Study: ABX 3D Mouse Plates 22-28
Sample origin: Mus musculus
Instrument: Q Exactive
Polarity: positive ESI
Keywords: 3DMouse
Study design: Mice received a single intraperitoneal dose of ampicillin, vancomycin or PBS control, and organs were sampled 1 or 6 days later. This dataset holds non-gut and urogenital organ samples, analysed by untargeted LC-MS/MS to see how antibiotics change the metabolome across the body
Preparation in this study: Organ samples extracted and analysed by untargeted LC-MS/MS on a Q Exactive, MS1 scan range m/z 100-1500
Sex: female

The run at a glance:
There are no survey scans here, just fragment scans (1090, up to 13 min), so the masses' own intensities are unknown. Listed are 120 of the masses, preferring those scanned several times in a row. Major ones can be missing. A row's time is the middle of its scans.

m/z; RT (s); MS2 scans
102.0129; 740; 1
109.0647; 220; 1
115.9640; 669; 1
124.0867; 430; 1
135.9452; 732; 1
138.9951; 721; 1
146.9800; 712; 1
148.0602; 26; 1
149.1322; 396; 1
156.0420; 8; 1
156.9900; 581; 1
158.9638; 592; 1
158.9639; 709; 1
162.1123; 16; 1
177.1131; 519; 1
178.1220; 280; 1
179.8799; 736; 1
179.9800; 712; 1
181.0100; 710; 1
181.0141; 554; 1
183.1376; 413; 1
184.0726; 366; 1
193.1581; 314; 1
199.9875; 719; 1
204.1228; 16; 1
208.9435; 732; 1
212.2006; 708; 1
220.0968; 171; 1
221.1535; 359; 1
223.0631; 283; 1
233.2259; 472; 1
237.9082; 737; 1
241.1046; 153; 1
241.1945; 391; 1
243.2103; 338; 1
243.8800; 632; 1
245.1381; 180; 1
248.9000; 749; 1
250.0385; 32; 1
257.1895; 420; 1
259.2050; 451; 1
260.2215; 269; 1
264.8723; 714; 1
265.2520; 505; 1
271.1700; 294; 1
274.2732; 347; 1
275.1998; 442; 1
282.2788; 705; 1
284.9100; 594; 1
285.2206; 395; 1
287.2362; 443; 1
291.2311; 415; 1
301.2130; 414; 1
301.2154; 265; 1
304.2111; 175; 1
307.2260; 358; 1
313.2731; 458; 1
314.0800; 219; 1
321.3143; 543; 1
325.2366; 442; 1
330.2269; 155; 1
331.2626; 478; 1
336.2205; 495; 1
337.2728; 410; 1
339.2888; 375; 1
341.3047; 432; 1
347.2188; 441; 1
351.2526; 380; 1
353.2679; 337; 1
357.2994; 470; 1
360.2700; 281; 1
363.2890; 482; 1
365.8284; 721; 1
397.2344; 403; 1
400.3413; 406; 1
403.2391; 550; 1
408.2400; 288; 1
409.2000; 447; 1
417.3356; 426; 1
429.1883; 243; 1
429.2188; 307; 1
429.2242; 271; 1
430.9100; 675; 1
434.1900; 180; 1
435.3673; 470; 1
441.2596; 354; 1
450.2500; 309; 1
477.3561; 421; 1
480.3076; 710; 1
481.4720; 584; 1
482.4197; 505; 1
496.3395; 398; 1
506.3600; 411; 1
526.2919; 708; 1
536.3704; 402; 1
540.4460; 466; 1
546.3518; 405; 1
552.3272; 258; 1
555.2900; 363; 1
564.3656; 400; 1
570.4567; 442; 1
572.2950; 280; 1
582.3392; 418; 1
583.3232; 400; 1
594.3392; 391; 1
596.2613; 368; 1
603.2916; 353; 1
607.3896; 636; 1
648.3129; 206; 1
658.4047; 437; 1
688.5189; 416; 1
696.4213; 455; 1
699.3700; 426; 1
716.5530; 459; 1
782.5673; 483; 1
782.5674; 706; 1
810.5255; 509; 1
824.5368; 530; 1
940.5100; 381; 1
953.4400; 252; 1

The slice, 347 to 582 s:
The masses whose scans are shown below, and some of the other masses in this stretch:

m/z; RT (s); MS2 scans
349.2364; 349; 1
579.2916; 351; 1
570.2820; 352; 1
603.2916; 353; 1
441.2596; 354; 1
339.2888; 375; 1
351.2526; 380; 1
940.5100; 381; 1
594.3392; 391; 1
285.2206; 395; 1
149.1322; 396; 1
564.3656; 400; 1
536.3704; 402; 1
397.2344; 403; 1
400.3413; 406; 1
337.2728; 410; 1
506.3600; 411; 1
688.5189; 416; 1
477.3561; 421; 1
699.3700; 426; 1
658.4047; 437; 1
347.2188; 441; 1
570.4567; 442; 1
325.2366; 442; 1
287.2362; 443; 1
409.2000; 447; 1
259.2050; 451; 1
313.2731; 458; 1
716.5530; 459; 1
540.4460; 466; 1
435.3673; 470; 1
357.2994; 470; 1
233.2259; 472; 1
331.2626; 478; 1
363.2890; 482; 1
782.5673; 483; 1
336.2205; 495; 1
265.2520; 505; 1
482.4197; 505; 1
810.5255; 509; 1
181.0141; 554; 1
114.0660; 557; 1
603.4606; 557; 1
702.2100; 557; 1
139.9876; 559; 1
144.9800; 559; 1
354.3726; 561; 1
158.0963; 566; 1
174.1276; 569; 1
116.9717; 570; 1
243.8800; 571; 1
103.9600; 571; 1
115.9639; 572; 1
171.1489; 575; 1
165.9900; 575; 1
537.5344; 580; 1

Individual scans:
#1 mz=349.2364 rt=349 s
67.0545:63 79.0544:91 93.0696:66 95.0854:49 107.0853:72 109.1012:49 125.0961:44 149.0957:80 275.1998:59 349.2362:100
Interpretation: A weak lead: MG 18:4;O, C21H34O5, [M+H-H2O]+. Confidence 0.56.
Peak assignments: 67.0545 = C5H7+; 79.0544 = C6H7+; 93.0696 = C7H9+; 95.0854 = C7H11+; 107.0853 = C8H11+; 109.1012 = C8H13+; 125.0961 = C8H13O+; 149.0957 = C10H13O+; 275.1998 = C18H27O2+; 349.2362 = C21H33O4+ precursor

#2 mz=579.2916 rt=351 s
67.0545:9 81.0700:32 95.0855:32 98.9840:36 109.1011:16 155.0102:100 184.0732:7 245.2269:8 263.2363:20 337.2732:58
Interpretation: Best ion formula, uncertain: C27H48O11P+. Confidence 0.81. Likely class: Glycerophospholipids.
Peak assignments: 67.0545 = C5H7+; 81.0700 = C6H9+; 95.0855 = C7H11+; 98.9840 = H4O4P+; 109.1011 = C8H13+; 155.0102 = C3H8O5P+; 245.2269 = C18H29+; 263.2363 = C18H31O+; 337.2732 = C21H37O3+

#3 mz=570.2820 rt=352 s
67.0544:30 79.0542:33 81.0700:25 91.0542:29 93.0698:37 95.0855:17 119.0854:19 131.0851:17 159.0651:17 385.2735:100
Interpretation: Likely the lipid LPS 22:6 (C28H44NO9P, [M+H]+). Confidence 0.86.
Peak assignments: 67.0544 = C5H7+; 79.0542 = C6H7+; 81.0700 = C6H9+; 91.0542 = C7H7+; 93.0698 = C7H9+; 95.0855 = C7H11+; 119.0854 = C9H11+; 131.0851 = C10H11+; 159.0651 = C7H11O4+; 385.2735 = C25H37O3+

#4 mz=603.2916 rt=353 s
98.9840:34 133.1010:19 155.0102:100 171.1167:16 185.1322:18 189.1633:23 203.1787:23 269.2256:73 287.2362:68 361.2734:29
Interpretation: Best ion formula, uncertain: C29H48O11P+. Confidence 0.69.
Peak assignments: 98.9840 = H4O4P+; 133.1010 = C10H13+; 155.0102 = C3H8O5P+; 171.1167 = C13H15+; 185.1322 = C14H17+; 189.1633 = C14H21+; 203.1787 = C15H23+; 269.2256 = C20H29+; 287.2362 = C20H31O+; 361.2734 = C23H37O3+

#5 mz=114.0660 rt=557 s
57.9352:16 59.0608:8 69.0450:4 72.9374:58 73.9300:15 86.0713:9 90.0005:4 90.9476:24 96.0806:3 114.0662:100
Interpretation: Composition C4H8N3O+; not identified further.

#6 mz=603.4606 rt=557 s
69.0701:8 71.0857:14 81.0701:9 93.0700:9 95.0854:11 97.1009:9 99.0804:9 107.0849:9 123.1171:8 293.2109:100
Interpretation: Tentative formulas, best first: C37H63O6+ 0.87. The first would be C37H62O6 as [M+H]+. If C37H63O6+: fragments: 293.2109 C18H29O3+, 123.1171 C9H15+, 107.0849 C8H11+, 99.0804 C6H11O+, 97.1009 C7H13+, 95.0854 C7H11+, 93.0700 C7H9+, 81.0701 C6H9+, 71.0857 C5H11+, 69.0701 C5H9+.

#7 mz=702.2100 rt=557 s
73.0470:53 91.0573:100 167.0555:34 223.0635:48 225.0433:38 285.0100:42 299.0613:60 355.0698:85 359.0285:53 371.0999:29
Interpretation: Likely siloxane background ion. Confidence 0.95.

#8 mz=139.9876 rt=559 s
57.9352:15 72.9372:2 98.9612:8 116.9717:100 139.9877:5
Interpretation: Likely inorganic or metal-containing ion. This scan alone may not settle the call. Confidence 0.78.

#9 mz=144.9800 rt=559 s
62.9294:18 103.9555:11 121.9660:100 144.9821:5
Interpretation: Likely inorganic or metal-containing ion. This scan alone may not settle the call. Confidence 0.78.

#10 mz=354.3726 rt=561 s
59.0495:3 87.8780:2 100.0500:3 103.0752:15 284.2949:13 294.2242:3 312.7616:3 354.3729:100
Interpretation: Composition C23H48NO+; not identified further. This scan alone may not settle the call.

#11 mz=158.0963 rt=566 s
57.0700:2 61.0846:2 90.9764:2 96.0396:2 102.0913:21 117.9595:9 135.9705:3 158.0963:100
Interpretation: Likely inorganic or metal-containing ion. This scan alone may not settle the call. Confidence 0.78.

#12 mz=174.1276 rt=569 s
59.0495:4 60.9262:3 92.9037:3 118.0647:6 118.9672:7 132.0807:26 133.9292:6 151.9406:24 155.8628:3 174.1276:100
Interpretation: Likely formula C12H15N ([M+H]+, ion C12H16N+).

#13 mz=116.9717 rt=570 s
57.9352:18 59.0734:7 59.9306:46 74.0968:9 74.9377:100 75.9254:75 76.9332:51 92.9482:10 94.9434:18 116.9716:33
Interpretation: Likely inorganic or metal-containing ion. Confidence 0.80.

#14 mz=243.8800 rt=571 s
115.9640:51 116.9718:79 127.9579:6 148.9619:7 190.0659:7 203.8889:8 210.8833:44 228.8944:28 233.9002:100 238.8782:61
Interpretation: Likely inorganic or metal-containing ion. Confidence 0.80.

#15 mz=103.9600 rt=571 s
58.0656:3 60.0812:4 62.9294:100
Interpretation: Likely inorganic or metal-containing ion. This scan alone may not settle the call. Confidence 0.78.

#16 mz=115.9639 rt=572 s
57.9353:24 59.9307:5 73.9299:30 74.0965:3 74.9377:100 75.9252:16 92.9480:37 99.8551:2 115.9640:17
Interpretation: Likely inorganic or metal-containing ion. Confidence 0.80.

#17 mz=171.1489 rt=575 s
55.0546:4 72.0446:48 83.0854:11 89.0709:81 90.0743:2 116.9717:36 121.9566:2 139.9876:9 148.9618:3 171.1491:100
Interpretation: [M+H]+ of C9H18N2O; best candidate, uncertain: 3-Cyclohexyl-1,1-dimethylurea, CN(C)C(=O)NC1CCCCC1. Confidence 0.57.
Candidates for C9H18N2O [M+H]+, with the chance of each: 3-Cyclohexyl-1,1-dimethylurea, CN(C)C(=O)NC1CCCCC1: 57%; none of these: 43%
Peak assignments: 55.0546 = C4H7+; 72.0446 = C3H6NO+; 83.0854 = C6H11+; 89.0709 = C3H9N2O+; 171.1491 = C9H19N2O+ precursor

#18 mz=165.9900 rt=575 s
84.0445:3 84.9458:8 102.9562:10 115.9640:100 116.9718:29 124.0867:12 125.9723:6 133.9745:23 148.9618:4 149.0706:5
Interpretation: Likely inorganic or metal-containing ion. Confidence 0.80.

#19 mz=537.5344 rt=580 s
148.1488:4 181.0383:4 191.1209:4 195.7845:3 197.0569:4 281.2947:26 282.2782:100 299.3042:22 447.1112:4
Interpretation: [M+H]+ of C34H68N2O2; probably N-[2-(hexadecanoylamino)ethyl]hexadecanamide, CCCCCCCCCCCCCCCC(=O)NCCNC(=O)CCCCCCCCCCCCCCC or a near isomer. Confidence 0.72.
Peak assignments: 281.2947 = C18H37N2+; 282.2782 = C18H36NO+; 299.3042 = C18H39N2O+

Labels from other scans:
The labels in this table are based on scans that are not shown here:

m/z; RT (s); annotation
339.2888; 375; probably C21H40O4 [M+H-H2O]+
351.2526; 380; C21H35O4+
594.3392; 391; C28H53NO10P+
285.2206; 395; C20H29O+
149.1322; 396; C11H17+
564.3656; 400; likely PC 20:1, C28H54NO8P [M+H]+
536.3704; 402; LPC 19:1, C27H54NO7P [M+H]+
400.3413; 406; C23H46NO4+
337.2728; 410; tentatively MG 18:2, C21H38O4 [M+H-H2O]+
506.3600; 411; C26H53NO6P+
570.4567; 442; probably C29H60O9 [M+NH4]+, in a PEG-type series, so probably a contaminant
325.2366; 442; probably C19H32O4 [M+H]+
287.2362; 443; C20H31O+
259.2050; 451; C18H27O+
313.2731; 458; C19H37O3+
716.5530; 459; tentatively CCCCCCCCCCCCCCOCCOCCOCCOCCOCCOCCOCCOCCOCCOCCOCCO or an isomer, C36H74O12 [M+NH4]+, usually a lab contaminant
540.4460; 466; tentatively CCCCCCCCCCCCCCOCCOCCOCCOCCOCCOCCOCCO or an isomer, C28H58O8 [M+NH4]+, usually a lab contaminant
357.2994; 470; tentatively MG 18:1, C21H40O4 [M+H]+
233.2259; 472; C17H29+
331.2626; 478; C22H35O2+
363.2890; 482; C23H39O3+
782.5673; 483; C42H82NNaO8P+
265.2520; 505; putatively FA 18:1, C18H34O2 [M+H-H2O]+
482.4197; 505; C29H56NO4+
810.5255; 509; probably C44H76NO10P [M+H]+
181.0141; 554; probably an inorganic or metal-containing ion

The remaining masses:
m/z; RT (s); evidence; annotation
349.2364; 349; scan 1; tentatively MG 18:4;O, C21H34O5 [M+H-H2O]+
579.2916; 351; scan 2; tentatively C27H48O11P+
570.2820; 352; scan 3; likely LPS 22:6, C28H44NO9P [M+H]+
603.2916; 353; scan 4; tentatively C29H48O11P+
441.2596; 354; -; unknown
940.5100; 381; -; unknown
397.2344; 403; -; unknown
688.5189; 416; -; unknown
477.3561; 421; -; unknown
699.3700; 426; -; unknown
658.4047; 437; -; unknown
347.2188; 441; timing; probably [M+Na]+ of the molecule that gives 325.2366 (C19H32O4)
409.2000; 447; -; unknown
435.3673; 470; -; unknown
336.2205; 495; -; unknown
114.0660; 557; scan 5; probably C4H8N3O+
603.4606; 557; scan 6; unknown
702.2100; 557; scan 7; probably a siloxane background ion
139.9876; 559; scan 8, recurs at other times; probably an inorganic or metal-containing ion (perhaps background, or a peak's tail)
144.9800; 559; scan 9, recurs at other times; probably an inorganic or metal-containing ion (perhaps background, or a peak's tail)
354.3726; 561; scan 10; probably C23H48NO+
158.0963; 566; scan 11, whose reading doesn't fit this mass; unknown
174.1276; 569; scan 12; probably C12H15N [M+H]+
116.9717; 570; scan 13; probably an inorganic or metal-containing ion
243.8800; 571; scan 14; probably an inorganic or metal-containing ion
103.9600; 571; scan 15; probably an inorganic or metal-containing ion
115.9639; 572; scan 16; probably an inorganic or metal-containing ion
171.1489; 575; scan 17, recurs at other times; tentatively 3-Cyclohexyl-1,1-dimethylurea, C9H18N2O [M+H]+ (perhaps background, or a peak's tail)
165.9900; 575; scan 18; probably an inorganic or metal-containing ion
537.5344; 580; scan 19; likely N-[2-(hexadecanoylamino)ethyl]hexadecanamide or an isomer, C34H68N2O2 [M+H]+, usually a lab contaminant

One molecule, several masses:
- At 442 s, 2 masses probably come from one molecule, C19H32O4: 325.2366 [M+H]+ and 347.2188 [M+Na]+.